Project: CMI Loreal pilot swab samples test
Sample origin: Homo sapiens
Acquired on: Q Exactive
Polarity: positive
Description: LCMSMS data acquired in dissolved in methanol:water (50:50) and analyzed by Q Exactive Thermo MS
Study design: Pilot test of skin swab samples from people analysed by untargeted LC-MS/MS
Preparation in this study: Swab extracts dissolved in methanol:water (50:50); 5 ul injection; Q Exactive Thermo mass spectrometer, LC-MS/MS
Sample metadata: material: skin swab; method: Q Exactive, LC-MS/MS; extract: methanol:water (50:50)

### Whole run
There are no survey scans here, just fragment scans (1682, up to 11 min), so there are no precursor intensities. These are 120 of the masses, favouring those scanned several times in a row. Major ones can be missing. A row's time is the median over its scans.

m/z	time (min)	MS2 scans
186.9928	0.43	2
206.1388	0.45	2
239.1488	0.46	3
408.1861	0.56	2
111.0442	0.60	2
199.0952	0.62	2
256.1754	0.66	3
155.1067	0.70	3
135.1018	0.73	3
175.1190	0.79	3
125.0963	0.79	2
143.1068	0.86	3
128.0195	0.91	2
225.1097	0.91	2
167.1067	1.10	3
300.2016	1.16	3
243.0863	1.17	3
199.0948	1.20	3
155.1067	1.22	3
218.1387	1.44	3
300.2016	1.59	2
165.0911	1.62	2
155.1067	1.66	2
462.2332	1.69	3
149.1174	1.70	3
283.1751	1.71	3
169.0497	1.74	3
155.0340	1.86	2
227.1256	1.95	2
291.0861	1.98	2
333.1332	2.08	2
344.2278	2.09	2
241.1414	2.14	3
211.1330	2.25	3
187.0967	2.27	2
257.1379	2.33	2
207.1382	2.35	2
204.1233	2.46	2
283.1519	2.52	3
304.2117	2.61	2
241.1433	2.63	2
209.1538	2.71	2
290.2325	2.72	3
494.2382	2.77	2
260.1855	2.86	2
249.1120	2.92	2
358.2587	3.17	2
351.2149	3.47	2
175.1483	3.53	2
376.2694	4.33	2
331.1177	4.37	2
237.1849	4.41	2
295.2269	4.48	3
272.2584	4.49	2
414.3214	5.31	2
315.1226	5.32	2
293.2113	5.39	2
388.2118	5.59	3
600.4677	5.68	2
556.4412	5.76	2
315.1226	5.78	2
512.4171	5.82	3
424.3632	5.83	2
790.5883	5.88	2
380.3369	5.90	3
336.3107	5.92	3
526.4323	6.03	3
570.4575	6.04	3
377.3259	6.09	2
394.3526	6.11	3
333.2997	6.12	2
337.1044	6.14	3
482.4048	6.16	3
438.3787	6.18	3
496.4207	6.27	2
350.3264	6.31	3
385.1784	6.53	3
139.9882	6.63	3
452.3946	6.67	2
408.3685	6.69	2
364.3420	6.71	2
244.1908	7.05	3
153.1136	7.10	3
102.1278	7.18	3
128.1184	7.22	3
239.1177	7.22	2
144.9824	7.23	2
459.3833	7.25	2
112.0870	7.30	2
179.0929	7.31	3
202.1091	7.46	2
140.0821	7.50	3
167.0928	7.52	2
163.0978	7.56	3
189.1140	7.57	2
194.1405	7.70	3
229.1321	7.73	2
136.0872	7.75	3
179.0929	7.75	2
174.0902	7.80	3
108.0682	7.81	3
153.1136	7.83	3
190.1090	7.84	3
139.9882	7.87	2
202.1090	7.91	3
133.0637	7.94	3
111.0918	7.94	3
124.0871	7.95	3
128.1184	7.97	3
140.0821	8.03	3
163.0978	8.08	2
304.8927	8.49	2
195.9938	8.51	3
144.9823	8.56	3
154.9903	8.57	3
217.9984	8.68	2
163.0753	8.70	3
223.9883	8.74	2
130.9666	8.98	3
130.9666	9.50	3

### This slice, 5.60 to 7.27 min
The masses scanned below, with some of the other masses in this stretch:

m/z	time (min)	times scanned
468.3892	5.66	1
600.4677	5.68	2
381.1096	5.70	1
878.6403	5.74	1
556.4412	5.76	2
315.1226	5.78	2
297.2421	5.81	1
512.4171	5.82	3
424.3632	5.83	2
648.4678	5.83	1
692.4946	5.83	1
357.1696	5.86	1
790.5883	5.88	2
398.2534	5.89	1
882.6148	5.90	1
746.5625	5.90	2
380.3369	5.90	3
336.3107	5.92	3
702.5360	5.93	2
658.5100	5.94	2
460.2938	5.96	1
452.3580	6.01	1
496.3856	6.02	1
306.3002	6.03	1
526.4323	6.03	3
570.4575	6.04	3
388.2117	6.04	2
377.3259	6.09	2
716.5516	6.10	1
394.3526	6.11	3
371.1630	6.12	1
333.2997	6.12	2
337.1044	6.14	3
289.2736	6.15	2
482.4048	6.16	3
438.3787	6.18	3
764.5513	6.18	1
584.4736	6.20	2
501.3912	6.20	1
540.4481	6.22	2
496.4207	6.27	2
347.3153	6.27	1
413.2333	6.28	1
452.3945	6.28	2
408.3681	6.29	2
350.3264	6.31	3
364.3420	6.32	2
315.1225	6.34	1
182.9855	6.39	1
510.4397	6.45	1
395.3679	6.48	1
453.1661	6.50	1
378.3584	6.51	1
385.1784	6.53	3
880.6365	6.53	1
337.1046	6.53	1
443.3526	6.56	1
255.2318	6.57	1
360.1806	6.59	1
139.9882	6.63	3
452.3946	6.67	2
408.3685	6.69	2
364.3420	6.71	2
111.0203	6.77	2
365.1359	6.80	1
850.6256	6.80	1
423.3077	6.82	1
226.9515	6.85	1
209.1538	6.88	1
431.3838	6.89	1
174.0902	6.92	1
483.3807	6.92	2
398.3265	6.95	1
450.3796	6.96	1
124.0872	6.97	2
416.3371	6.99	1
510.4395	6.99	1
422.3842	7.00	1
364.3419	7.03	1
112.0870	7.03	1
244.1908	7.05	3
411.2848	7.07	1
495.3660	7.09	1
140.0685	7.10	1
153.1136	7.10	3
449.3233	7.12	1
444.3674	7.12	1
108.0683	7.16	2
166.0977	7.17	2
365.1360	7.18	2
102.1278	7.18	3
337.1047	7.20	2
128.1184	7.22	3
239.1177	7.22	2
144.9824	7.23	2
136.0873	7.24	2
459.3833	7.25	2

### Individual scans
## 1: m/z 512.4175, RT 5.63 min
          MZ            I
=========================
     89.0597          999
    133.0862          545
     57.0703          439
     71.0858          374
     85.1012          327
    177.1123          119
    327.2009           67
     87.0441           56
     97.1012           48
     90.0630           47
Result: Tentatively Dodecylheptaglycol, CCCCCCCCCCCCOCCOCCOCCOCCOCCOCCOCCO or a related isomer (C26H54O8, [M+NH4]+). Confidence 0.54.
Fragment ions: 327.2009 = C14H31O8+; 177.1123 = C8H17O4+; 133.0862 = C6H13O3+; 97.1012 = C7H13+; 89.0597 = C4H9O2+; 87.0441 = C4H7O2+; 85.1012 = C6H13+; 71.0858 = C5H11+; 57.0703 = C4H9+

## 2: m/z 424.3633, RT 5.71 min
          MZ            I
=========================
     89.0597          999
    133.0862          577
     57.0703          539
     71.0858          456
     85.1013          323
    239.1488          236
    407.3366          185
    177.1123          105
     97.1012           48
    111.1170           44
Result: Tentatively Laureth-5, CCCCCCCCCCCCOCCOCCOCCOCCOCCO or a related isomer (C22H46O6, [M+NH4]+). Confidence 0.69.
Fragment ions: 407.3366 = C22H47O6+ loss of NH3; 239.1488 = C10H23O6+; 111.1170 = C8H15+; 97.1012 = C7H13+; 85.1013 = C6H13+; 71.0858 = C5H11+; 57.0703 = C4H9+

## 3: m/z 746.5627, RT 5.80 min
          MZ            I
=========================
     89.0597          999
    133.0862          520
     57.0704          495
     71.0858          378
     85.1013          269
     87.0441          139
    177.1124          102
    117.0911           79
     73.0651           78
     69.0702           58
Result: Likely formula C37H76O13 ([M+NH4]+, ion C37H80NO13+). Confidence 0.98.
Fragment ions: 177.1124 = C8H17O4+; 133.0862 = C6H13O3+; 117.0911 = C6H13O2+; 89.0597 = C4H9O2+; 87.0441 = C4H7O2+; 85.1013 = C6H13+; 73.0651 = C4H9O+; 71.0858 = C5H11+; 69.0702 = C5H9+; 57.0704 = C4H9+

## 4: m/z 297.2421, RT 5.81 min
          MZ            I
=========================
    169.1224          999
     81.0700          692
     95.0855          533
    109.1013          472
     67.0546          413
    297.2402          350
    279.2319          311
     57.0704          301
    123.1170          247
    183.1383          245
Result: Ion formula C18H33O3+; adduct and structure open. Confidence 1.00.
Fragment ions: 297.2402 = C18H33O3+ precursor; 279.2319 = C18H31O2+ loss of H2O; 183.1383 = C11H19O2+; 169.1224 = C10H17O2+; 123.1170 = C9H15+; 109.1013 = C8H13+; 95.0855 = C7H11+; 81.0700 = C6H9+; 67.0546 = C5H7+; 57.0704 = C4H9+

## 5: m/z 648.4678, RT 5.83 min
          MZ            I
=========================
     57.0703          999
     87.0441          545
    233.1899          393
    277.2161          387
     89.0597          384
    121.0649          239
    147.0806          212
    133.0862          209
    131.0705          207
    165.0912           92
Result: Likely formula C34H62O10 ([M+NH4]+, ion C34H66NO10+). Confidence 0.92.
Fragment ions: 277.2161 = C18H29O2+; 233.1899 = C16H25O+; 165.0912 = C10H13O2+; 147.0806 = C10H11O+; 131.0705 = C6H11O3+; 121.0649 = C8H9O+; 87.0441 = C4H7O2+; 57.0703 = C4H9+
Structure candidates for C34H62O10 [M+NH4]+, most likely first: CCOCCOCCOCCOCCOCCOCCOCCOCCOCCOc1ccc(C(C)(C)CC(C)(C)C)cc1 (in silico) (19%); not listed (81%)

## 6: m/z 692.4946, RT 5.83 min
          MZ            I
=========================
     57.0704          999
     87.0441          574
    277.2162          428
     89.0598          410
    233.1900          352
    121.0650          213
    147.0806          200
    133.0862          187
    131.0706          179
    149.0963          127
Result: Likely formula C36H66O11 ([M+NH4]+, ion C36H70NO11+). Confidence 0.94.
Fragment ions: 277.2162 = C18H29O2+; 233.1900 = C16H25O+; 149.0963 = C10H13O+; 147.0806 = C10H11O+; 133.0862 = C6H13O3+; 131.0706 = C6H11O3+; 121.0650 = C8H9O+; 89.0598 = C4H9O2+; 87.0441 = C4H7O2+; 57.0704 = C4H9+
Structure candidates for C36H66O11 [M+NH4]+, most likely first: CCOCCOCCOCCOCCOCCOCCOCCOCCOCCOCCOc1ccc(C(C)(C)CC(C)(C)C)cc1 (in silico) (14%); not listed (86%)

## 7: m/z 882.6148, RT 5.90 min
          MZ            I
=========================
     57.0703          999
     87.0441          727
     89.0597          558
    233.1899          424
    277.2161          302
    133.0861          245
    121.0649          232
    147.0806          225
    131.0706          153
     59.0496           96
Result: Best ion formula, uncertain: C45H88NO15+. Confidence 0.51.
Fragment ions: 277.2161 = C18H29O2+; 233.1899 = C16H25O+; 147.0806 = C10H11O+; 133.0861 = C6H13O3+; 131.0706 = C6H11O3+; 121.0649 = C8H9O+; 89.0597 = C4H9O2+; 87.0441 = C4H7O2+; 59.0496 = C3H7O+; 57.0703 = C4H9+

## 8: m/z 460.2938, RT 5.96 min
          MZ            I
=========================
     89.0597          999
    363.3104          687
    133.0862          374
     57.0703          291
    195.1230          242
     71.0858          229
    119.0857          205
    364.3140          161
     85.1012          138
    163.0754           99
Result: Tentatively CCCCCCCCCCCCOCCOCCOCCOCCOS(=O)(=O)O or a related isomer (C20H42O8S, [M+NH4]+). Confidence 0.55.
Fragment ions: 363.3104 = C20H43O5+ loss of H3NO3S; 195.1230 = C8H19O5+; 163.0754 = C10H11O2+; 133.0862 = C6H13O3+; 119.0857 = C9H11+; 89.0597 = C4H9O2+; 85.1012 = C6H13+; 71.0858 = C5H11+; 57.0703 = C4H9+

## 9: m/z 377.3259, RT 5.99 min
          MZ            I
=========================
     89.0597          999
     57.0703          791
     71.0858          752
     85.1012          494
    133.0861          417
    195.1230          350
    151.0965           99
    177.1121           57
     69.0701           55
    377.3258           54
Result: Tentatively 2-[2-[2-(2-tridecoxyethoxy)ethoxy]ethoxy]ethanol, CCCCCCCCCCCCCOCCOCCOCCOCCO or a related isomer (C21H44O5, [M+H]+). Confidence 0.58.
Fragment ions: 377.3258 = C21H45O5+ precursor; 195.1230 = C8H19O5+; 151.0965 = C6H15O4+; 85.1012 = C6H13+; 71.0858 = C5H11+; 69.0701 = C5H9+; 57.0703 = C4H9+

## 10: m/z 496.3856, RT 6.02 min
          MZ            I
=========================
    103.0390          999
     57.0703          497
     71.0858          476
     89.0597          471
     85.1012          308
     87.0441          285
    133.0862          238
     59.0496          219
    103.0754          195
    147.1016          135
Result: Tentatively CCCCCCCCCCCCCOCCOCCOCCOCCOCCOCC(=O)O or a related isomer (C25H50O8, [M+NH4]+). Confidence 0.59. Class: Carboxylic acids and derivatives.
Fragment ions: 147.1016 = C7H15O3+; 133.0862 = C6H13O3+; 103.0754 = C5H11O2+; 103.0390 = C4H7O3+; 89.0597 = C4H9O2+; 87.0441 = C4H7O2+; 85.1012 = C6H13+; 71.0858 = C5H11+; 59.0496 = C3H7O+; 57.0703 = C4H9+

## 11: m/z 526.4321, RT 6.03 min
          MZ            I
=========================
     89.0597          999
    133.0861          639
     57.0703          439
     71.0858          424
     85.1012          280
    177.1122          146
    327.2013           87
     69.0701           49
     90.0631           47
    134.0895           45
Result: Tentatively CCCCCCCCCCCCCOCCOCCOCCOCCOCCOCCOCCO or a related isomer (C27H56O8, [M+NH4]+). Confidence 0.69.
Fragment ions: 327.2013 = C14H31O8+; 85.1012 = C6H13+; 71.0858 = C5H11+; 69.0701 = C5H9+; 57.0703 = C4H9+

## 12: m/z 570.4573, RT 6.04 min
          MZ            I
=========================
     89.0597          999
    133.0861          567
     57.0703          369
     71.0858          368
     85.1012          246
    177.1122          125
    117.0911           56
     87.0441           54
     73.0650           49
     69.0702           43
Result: Tentatively CCCCCCCCCCCCCOCCOCCOCCOCCOCCOCCOCCOCCO or a related isomer (C29H60O9, [M+NH4]+). Confidence 0.52.
Fragment ions: 177.1122 = C8H17O4+; 133.0861 = C6H13O3+; 117.0911 = C6H13O2+; 89.0597 = C4H9O2+; 87.0441 = C4H7O2+; 85.1012 = C6H13+; 73.0650 = C4H9O+; 71.0858 = C5H11+; 69.0702 = C5H9+; 57.0703 = C4H9+
Structure candidates for C29H60O9 [M+NH4]+, most likely first: CCCCCCCCCCCCCOCCOCCOCCOCCOCCOCCOCCOCCO (41%); CC(C)CCCCCCCCCCOCCOCCOCCOCCOCCOCCOCCOCCO (10%); not listed (49%)

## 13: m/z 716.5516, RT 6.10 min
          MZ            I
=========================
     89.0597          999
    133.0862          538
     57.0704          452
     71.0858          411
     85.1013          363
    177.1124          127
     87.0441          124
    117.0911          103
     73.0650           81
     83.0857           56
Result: Tentatively CCCCCCCCCCCCCCOCCOCCOCCOCCOCCOCCOCCOCCOCCOCCOCCO or a related isomer (C36H74O12, [M+NH4]+). Confidence 0.57.
Fragment ions: 177.1124 = C8H17O4+; 133.0862 = C6H13O3+; 117.0911 = C6H13O2+; 89.0597 = C4H9O2+; 87.0441 = C4H7O2+; 85.1013 = C6H13+; 83.0857 = C6H11+; 73.0650 = C4H9O+; 71.0858 = C5H11+; 57.0704 = C4H9+

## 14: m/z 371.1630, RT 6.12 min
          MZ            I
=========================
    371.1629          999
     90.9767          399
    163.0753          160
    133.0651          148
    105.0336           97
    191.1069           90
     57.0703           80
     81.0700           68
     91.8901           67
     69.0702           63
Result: Best ion formula, uncertain: C25H23O3+. Possibly formed in the source. Confidence 0.81.
Fragment ions: 371.1629 = C25H23O3+ precursor; 191.1069 = C12H15O2+; 163.0753 = C10H11O2+; 133.0651 = C9H9O+; 105.0336 = C7H5O+; 81.0700 = C6H9+; 69.0702 = C5H9+; 57.0703 = C4H9+

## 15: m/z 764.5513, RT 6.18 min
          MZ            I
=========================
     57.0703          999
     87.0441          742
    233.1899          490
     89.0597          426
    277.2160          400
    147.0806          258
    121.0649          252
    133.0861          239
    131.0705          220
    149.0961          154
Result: Likely formula C40H74O12 ([M+NH4]+, ion C40H78NO12+). Confidence 0.89.
Fragment ions: 277.2160 = C18H29O2+; 233.1899 = C16H25O+; 149.0961 = C10H13O+; 147.0806 = C10H11O+; 133.0861 = C6H13O3+; 131.0705 = C6H11O3+; 121.0649 = C8H9O+; 89.0597 = C4H9O2+; 87.0441 = C4H7O2+; 57.0703 = C4H9+
Structure candidates for C40H74O12 [M+NH4]+, most likely first: CCCCOCCOCCOCCOCCOCCOCCOCCOCCOCCOCCOCCOc1ccc(C(C)(C)CC(C)(C)C)cc1 (in silico) (6%); CCCCCCCCc1ccc(OCCOCCOCCOCCOCCOCCOCCOCCOCCOCCOCCOCCCC)cc1 (4%); CC(C)(C)CC(C)(C)c1ccc(OCCOCCOCCOCCOCCOCCOCCOCCOCCOCCOCCOC(C)(C)C)cc1 (in silico) (4%); not listed (86%)

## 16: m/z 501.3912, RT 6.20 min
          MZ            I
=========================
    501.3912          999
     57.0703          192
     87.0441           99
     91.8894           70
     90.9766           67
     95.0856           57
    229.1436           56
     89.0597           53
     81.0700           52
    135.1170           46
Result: By mass alone: 135.1170 C10H15+, 95.0856 C7H11+, 89.0597 C4H9O2+, 87.0441 C4H7O2+, 81.0700 C6H9+, 57.0703 C4H9+. Commonly read as 89.0597 (polyethylene glycol unit), though other structures fit.

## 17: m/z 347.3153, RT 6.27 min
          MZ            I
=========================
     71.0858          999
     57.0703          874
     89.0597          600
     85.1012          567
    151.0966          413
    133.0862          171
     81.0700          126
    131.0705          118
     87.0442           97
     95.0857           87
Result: Tentatively 2-[2-(2-tetradecoxyethoxy)ethoxy]ethanol, CCCCCCCCCCCCCCOCCOCCOCCO or a related isomer (C20H42O4, [M+H]+). Confidence 0.68. Class: Organooxygen compounds.
Fragment ions: 151.0966 = C6H15O4+; 131.0705 = C6H11O3+; 95.0857 = C7H11+; 87.0442 = C4H7O2+; 85.1012 = C6H13+; 81.0700 = C6H9+; 71.0858 = C5H11+; 57.0703 = C4H9+

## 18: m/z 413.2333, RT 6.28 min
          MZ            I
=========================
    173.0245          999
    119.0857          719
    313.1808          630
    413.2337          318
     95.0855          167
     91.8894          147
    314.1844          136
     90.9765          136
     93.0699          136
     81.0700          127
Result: By mass alone: 119.0857 C9H11+, 95.0855 C7H11+, 93.0699 C7H9+, 81.0700 C6H9+.

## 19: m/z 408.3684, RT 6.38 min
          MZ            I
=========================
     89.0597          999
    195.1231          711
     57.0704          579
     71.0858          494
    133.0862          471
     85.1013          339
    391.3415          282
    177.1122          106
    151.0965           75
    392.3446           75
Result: Tentatively 2-[2-[2-(2-tetradecoxyethoxy)ethoxy]ethoxy]ethanol, CCCCCCCCCCCCCCOCCOCCOCCOCCO or a related isomer (C22H46O5, [M+NH4]+). Confidence 0.69.
Fragment ions: 391.3415 = C22H47O5+ loss of NH3; 195.1231 = C8H19O5+; 151.0965 = C6H15O4+; 85.1013 = C6H13+; 71.0858 = C5H11+; 57.0704 = C4H9+

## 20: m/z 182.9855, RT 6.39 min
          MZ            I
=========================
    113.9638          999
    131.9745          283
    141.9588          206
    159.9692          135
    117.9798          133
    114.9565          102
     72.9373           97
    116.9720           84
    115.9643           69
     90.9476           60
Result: Reads as inorganic or metal-containing ion. Confidence 0.80.

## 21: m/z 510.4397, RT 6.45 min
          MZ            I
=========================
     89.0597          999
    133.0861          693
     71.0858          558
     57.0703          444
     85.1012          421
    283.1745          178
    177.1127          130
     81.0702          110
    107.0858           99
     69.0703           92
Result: By mass alone: 133.0861 C6H13O3+, 107.0858 C8H11+, 89.0597 C4H9O2+, 85.1012 C6H13+, 81.0702 C6H9+, 71.0858 C5H11+, 69.0703 C5H9+, 57.0703 C4H9+. Commonly read as 133.0861 (polyethylene glycol unit), 89.0597 (polyethylene glycol unit), though other structures fit.

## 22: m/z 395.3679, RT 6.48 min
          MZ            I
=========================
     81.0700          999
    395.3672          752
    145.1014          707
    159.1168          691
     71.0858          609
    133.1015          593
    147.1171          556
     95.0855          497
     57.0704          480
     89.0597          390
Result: Likely formula C29H50O2 ([M+H-2H2O]+, ion C29H47+). Confidence 0.85.
Fragment ions: 395.3672 = C29H47+ precursor; 159.1168 = C12H15+; 147.1171 = C11H15+; 145.1014 = C11H13+; 133.1015 = C10H13+; 95.0855 = C7H11+; 81.0700 = C6H9+; 71.0858 = C5H11+; 57.0704 = C4H9+

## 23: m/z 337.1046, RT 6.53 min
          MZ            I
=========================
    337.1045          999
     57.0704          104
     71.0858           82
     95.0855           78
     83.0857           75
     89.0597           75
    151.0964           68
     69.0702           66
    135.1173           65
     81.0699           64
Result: [M+Na]+ of C18H18O5, probably Diethylene glycol dibenzoate, O=C(OCCOCCOC(=O)c1ccccc1)c1ccccc1. Another ion of the same compound would help confirm this. Confidence 0.77.
Fragment ions: 337.1045 = C18H18NaO5+ precursor; 135.1173 = C10H15+; 95.0855 = C7H11+; 83.0857 = C6H11+; 81.0699 = C6H9+; 71.0858 = C5H11+; 69.0702 = C5H9+; 57.0704 = C4H9+

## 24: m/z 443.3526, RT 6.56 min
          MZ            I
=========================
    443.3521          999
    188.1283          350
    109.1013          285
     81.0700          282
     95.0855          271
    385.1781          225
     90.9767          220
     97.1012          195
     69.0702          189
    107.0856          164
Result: Ion formula C29H47O3+; adduct and structure open. This scan alone may not settle the call. Confidence 0.94.
Fragment ions: 443.3521 = C29H47O3+ precursor; 109.1013 = C8H13+; 107.0856 = C8H11+; 97.1012 = C7H13+; 95.0855 = C7H11+; 81.0700 = C6H9+; 69.0702 = C5H9+

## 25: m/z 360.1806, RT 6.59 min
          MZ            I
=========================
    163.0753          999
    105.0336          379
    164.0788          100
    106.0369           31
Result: [M+NH4]+ of C20H22O5; probably Di(propylene glycol) dibenzoate, CC(COCC(C)OC(=O)c1ccccc1)OC(=O)c1ccccc1 or a near isomer. Confidence 0.83.
Fragment ions: 163.0753 = C10H11O2+; 105.0336 = C7H5O+
Structure candidates for C20H22O5 [M+NH4]+, most likely first: Di(propylene glycol) dibenzoate, CC(COCC(C)OC(=O)c1ccccc1)OC(=O)c1ccccc1 (43%); 2-(2-benzoyloxypropoxy)propyl benzoate, CC(COC(=O)c1ccccc1)OCC(C)OC(=O)c1ccccc1 (14%); 2-(1-benzoyloxypropan-2-yloxy)propyl benzoate, CC(COC(=O)c1ccccc1)OC(C)COC(=O)c1ccccc1 (6%); 3-(3-benzoyloxypropoxy)propyl benzoate, O=C(OCCCOCCCOC(=O)c1ccccc1)c1ccccc1 (4%); not listed (33%)

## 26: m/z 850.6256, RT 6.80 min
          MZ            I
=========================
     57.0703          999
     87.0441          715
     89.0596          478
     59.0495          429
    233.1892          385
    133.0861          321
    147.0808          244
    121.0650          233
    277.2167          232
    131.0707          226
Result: By mass alone: 133.0861 C6H13O3+, 131.0707 C6H11O3+, 121.0650 C8H9O+, 89.0596 C4H9O2+, 87.0441 C4H7O2+, 59.0495 C3H7O+, 57.0703 C4H9+. Commonly read as 133.0861 (polyethylene glycol unit), 89.0596 (polyethylene glycol unit), though other structures fit.

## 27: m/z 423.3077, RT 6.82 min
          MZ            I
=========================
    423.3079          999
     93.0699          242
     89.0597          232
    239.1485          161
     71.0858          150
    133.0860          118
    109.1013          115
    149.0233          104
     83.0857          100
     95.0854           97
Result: By mass alone: 133.0860 C6H13O3+, 109.1013 C8H13+, 95.0854 C7H11+, 93.0699 C7H9+, 89.0597 C4H9O2+, 83.0857 C6H11+, 71.0858 C5H11+. Commonly read as 133.0860 (polyethylene glycol unit), 89.0597 (polyethylene glycol unit), though other structures fit.

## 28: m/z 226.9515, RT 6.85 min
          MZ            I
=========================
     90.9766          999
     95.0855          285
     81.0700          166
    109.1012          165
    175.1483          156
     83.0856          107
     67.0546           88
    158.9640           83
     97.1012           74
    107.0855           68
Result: Reads as salt cluster ion. Confidence 0.95.

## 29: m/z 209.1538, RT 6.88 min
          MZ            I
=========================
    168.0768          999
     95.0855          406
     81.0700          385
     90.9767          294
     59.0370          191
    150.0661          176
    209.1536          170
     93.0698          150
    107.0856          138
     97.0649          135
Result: Best ion formula, uncertain: C13H21O2+. Much of the strong signal is not assigned to this ion.

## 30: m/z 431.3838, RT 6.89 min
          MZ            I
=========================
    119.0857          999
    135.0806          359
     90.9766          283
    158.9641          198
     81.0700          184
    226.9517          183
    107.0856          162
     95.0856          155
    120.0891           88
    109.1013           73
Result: By mass alone: 135.0806 C9H11O+, 119.0857 C9H11+, 109.1013 C8H13+, 107.0856 C8H11+, 95.0856 C7H11+, 81.0700 C6H9+. Formula candidates: C24H51N2O4+ 0.40.

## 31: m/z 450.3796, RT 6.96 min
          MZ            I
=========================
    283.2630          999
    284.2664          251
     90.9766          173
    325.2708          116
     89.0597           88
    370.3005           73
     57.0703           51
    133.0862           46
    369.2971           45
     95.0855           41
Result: Ion formula C24H52NO6+; adduct and structure open. Much of the strong signal is not assigned to this ion.

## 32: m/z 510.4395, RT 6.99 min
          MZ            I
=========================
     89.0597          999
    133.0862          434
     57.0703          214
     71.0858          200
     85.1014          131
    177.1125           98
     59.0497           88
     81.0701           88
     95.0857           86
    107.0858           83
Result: By mass alone: 133.0862 C6H13O3+, 107.0858 C8H11+, 95.0857 C7H11+, 89.0597 C4H9O2+, 85.1014 C6H13+, 81.0701 C6H9+, 71.0858 C5H11+, 57.0703 C4H9+. Commonly read as 133.0862 (polyethylene glycol unit), 89.0597 (polyethylene glycol unit), though other structures fit.

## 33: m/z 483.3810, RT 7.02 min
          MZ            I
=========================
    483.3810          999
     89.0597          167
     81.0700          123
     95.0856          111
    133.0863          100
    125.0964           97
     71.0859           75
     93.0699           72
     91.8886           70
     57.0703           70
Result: Best ion formula, uncertain: C30H52NaO3+. Confidence 0.61.
Fragment ions: 483.3810 = C30H52NaO3+ precursor; 125.0964 = C8H13O+; 95.0856 = C7H11+; 93.0699 = C7H9+; 81.0700 = C6H9+; 71.0859 = C5H11+; 57.0703 = C4H9+

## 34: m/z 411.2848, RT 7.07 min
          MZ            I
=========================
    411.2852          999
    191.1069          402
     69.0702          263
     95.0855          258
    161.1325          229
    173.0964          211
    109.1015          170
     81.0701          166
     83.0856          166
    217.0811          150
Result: By mass alone: 161.1325 C12H17+, 109.1015 C8H13+, 95.0855 C7H11+, 83.0856 C6H11+, 81.0701 C6H9+, 69.0702 C5H9+. Formula candidates: C22H39N2O5+ 0.47.

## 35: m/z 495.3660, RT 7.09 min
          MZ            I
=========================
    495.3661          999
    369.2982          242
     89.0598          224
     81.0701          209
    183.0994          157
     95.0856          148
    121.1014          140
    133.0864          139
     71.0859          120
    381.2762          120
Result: By mass alone: 133.0864 C6H13O3+, 121.1014 C9H13+, 95.0856 C7H11+, 89.0598 C4H9O2+, 81.0701 C6H9+, 71.0859 C5H11+. Commonly read as 133.0864 (polyethylene glycol unit), 89.0598 (polyethylene glycol unit), though other structures fit.

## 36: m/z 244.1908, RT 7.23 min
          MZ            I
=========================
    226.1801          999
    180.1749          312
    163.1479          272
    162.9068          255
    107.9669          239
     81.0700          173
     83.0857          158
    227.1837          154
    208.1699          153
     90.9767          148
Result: Likely formula C13H25NO3 ([M+H]+, ion C13H26NO3+). Confidence 0.93.
Fragment ions: 226.1801 = C13H24NO2+ loss of H2O; 208.1699 = C13H22NO+ loss of 2 H2O; 180.1749 = C12H22N+ loss of CH2O2 + H2O; 163.1479 = C12H19+; 83.0857 = C6H11+; 81.0700 = C6H9+
Structure candidates for C13H25NO3 [M+H]+, most likely first: 13-amino-13-oxotridecanoic acid, NC(=O)CCCCCCCCCCCC(=O)O (in silico) (21%); not listed (79%)

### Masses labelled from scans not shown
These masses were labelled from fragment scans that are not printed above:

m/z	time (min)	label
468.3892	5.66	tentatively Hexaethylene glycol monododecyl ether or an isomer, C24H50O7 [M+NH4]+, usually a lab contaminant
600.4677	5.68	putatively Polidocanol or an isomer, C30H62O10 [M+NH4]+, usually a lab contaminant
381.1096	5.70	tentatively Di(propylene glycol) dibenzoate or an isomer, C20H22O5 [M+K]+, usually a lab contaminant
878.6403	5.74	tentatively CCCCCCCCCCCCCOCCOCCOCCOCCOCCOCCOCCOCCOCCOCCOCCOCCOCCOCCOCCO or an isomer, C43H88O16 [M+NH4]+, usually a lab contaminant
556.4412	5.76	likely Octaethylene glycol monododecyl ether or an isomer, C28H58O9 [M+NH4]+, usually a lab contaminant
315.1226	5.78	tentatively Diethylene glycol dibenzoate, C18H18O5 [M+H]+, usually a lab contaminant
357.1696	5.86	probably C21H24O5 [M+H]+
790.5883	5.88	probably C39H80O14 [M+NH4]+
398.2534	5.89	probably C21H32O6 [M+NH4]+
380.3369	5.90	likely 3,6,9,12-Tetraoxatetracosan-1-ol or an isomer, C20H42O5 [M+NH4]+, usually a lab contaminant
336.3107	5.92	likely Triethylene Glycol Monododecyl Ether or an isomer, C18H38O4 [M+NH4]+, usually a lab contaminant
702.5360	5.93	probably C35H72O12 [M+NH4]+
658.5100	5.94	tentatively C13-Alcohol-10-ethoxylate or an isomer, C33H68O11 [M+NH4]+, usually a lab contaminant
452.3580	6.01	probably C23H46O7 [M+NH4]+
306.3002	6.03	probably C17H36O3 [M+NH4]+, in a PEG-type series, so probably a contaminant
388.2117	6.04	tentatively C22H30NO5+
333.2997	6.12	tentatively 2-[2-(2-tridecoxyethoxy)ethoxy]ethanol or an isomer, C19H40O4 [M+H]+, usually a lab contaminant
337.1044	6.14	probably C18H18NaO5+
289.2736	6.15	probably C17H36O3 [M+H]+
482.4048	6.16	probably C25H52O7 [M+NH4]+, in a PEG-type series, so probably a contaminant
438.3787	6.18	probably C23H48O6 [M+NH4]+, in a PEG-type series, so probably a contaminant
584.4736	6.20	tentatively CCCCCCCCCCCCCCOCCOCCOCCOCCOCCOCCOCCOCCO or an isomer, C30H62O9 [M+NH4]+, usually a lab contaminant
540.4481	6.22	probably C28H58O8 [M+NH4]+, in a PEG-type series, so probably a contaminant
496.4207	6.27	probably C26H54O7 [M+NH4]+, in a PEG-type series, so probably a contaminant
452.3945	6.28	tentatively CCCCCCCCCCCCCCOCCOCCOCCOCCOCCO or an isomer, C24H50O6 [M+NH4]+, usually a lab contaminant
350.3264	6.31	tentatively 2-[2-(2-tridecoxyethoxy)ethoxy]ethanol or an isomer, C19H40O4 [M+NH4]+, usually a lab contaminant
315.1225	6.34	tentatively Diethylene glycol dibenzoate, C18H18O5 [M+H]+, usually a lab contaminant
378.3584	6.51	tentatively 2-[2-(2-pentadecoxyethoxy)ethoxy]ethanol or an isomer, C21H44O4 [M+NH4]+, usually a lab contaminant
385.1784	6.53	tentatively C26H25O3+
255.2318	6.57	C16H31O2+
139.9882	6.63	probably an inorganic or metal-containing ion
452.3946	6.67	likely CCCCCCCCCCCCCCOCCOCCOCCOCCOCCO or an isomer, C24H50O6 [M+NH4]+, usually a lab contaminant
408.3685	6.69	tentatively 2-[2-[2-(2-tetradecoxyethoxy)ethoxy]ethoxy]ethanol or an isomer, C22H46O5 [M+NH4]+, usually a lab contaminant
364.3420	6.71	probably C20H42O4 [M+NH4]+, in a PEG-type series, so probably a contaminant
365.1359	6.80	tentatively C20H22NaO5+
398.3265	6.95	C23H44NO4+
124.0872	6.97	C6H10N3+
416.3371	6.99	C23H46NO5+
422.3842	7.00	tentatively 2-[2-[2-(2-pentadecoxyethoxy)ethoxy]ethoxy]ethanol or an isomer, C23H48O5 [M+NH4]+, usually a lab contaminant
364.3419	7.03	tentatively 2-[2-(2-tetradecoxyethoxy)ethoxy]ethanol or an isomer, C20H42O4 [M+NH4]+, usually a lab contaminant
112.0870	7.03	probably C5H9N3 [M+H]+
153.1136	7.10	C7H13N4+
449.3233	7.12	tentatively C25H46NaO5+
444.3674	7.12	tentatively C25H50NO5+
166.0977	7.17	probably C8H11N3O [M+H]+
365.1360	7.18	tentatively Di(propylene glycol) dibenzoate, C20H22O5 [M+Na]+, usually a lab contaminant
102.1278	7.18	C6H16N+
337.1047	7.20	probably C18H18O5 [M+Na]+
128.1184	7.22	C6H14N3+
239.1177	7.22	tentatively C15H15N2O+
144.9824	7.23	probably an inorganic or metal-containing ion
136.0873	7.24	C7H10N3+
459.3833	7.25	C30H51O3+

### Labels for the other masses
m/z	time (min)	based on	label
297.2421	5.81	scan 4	C18H33O3+
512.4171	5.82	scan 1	tentatively Dodecylheptaglycol or an isomer, C26H54O8 [M+NH4]+, usually a lab contaminant
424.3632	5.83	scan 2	tentatively Laureth-5 or an isomer, C22H46O6 [M+NH4]+, usually a lab contaminant
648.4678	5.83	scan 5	probably C34H62O10 [M+NH4]+
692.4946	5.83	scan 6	probably C36H66O11 [M+NH4]+
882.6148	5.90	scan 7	tentatively C45H88NO15+
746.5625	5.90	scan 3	probably C37H76O13 [M+NH4]+
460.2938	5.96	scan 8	tentatively CCCCCCCCCCCCOCCOCCOCCOCCOS(=O)(=O)O or an isomer, C20H42O8S [M+NH4]+, usually a lab contaminant
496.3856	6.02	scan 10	tentatively CCCCCCCCCCCCCOCCOCCOCCOCCOCCOCC(=O)O or an isomer, C25H50O8 [M+NH4]+, usually a lab contaminant
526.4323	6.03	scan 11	tentatively CCCCCCCCCCCCCOCCOCCOCCOCCOCCOCCOCCO or an isomer, C27H56O8 [M+NH4]+, usually a lab contaminant
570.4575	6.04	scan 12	tentatively CCCCCCCCCCCCCOCCOCCOCCOCCOCCOCCOCCOCCO or an isomer, C29H60O9 [M+NH4]+, usually a lab contaminant
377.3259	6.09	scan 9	tentatively 2-[2-[2-(2-tridecoxyethoxy)ethoxy]ethoxy]ethanol or an isomer, C21H44O5 [M+H]+, usually a lab contaminant
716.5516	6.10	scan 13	tentatively CCCCCCCCCCCCCCOCCOCCOCCOCCOCCOCCOCCOCCOCCOCCOCCO or an isomer, C36H74O12 [M+NH4]+, usually a lab contaminant
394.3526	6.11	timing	probably [M+NH4]+ of the molecule that gives 377.3259 (C21H44O5), usually a lab contaminant
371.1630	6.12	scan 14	tentatively C25H23O3+
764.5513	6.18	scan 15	probably C40H74O12 [M+NH4]+, in a PEG-type series, so probably a contaminant
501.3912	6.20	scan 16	no label
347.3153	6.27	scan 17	tentatively 2-[2-(2-tetradecoxyethoxy)ethoxy]ethanol or an isomer, C20H42O4 [M+H]+, usually a lab contaminant
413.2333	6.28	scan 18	no label
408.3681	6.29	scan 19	tentatively 2-[2-[2-(2-tetradecoxyethoxy)ethoxy]ethoxy]ethanol or an isomer, C22H46O5 [M+NH4]+, usually a lab contaminant
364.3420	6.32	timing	probably [M+NH4]+ of the molecule that gives 347.3153 (tentatively 2-[2-(2-tetradecoxyethoxy)ethoxy]ethanol or an isomer), usually a lab contaminant
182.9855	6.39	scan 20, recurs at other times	probably an inorganic or metal-containing ion (perhaps background, or a peak's tail)
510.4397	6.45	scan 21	no label
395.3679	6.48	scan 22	probably C29H50O2 [M+H-2H2O]+
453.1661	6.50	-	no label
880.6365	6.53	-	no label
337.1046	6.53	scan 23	likely Diethylene glycol dibenzoate, C18H18O5 [M+Na]+, usually a lab contaminant
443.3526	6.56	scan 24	probably C29H47O3+
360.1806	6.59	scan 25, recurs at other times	likely Di(propylene glycol) dibenzoate or an isomer, C20H22O5 [M+NH4]+, usually a lab contaminant (perhaps background, or a peak's tail)
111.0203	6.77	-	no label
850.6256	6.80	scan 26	no label
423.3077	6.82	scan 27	no label
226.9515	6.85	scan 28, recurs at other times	probably a salt cluster ion (perhaps background, or a peak's tail)
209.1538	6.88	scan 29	tentatively C13H21O2+ (the spectrum may be mixed)
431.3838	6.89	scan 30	no label
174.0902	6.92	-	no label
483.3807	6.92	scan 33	tentatively C30H52NaO3+
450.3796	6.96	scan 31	probably C24H52NO6+ (the spectrum may be mixed)
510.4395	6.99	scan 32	no label
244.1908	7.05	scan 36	probably C13H25NO3 [M+H]+
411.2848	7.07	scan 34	no label
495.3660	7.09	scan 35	no label
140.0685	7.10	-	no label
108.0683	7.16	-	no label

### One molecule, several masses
- At 6.09 min, 2 masses probably come from one molecule, tentatively 2-[2-[2-(2-tridecoxyethoxy)ethoxy]ethoxy]ethanol or an isomer (C21H44O5), usually a lab contaminant: 377.3259 [M+H]+ and 394.3526 [M+NH4]+.
- At 6.27 min, 2 masses probably come from one molecule, tentatively 2-[2-(2-tetradecoxyethoxy)ethoxy]ethanol or an isomer (C20H42O4), usually a lab contaminant: 347.3153 [M+H]+ and 364.3420 [M+NH4]+.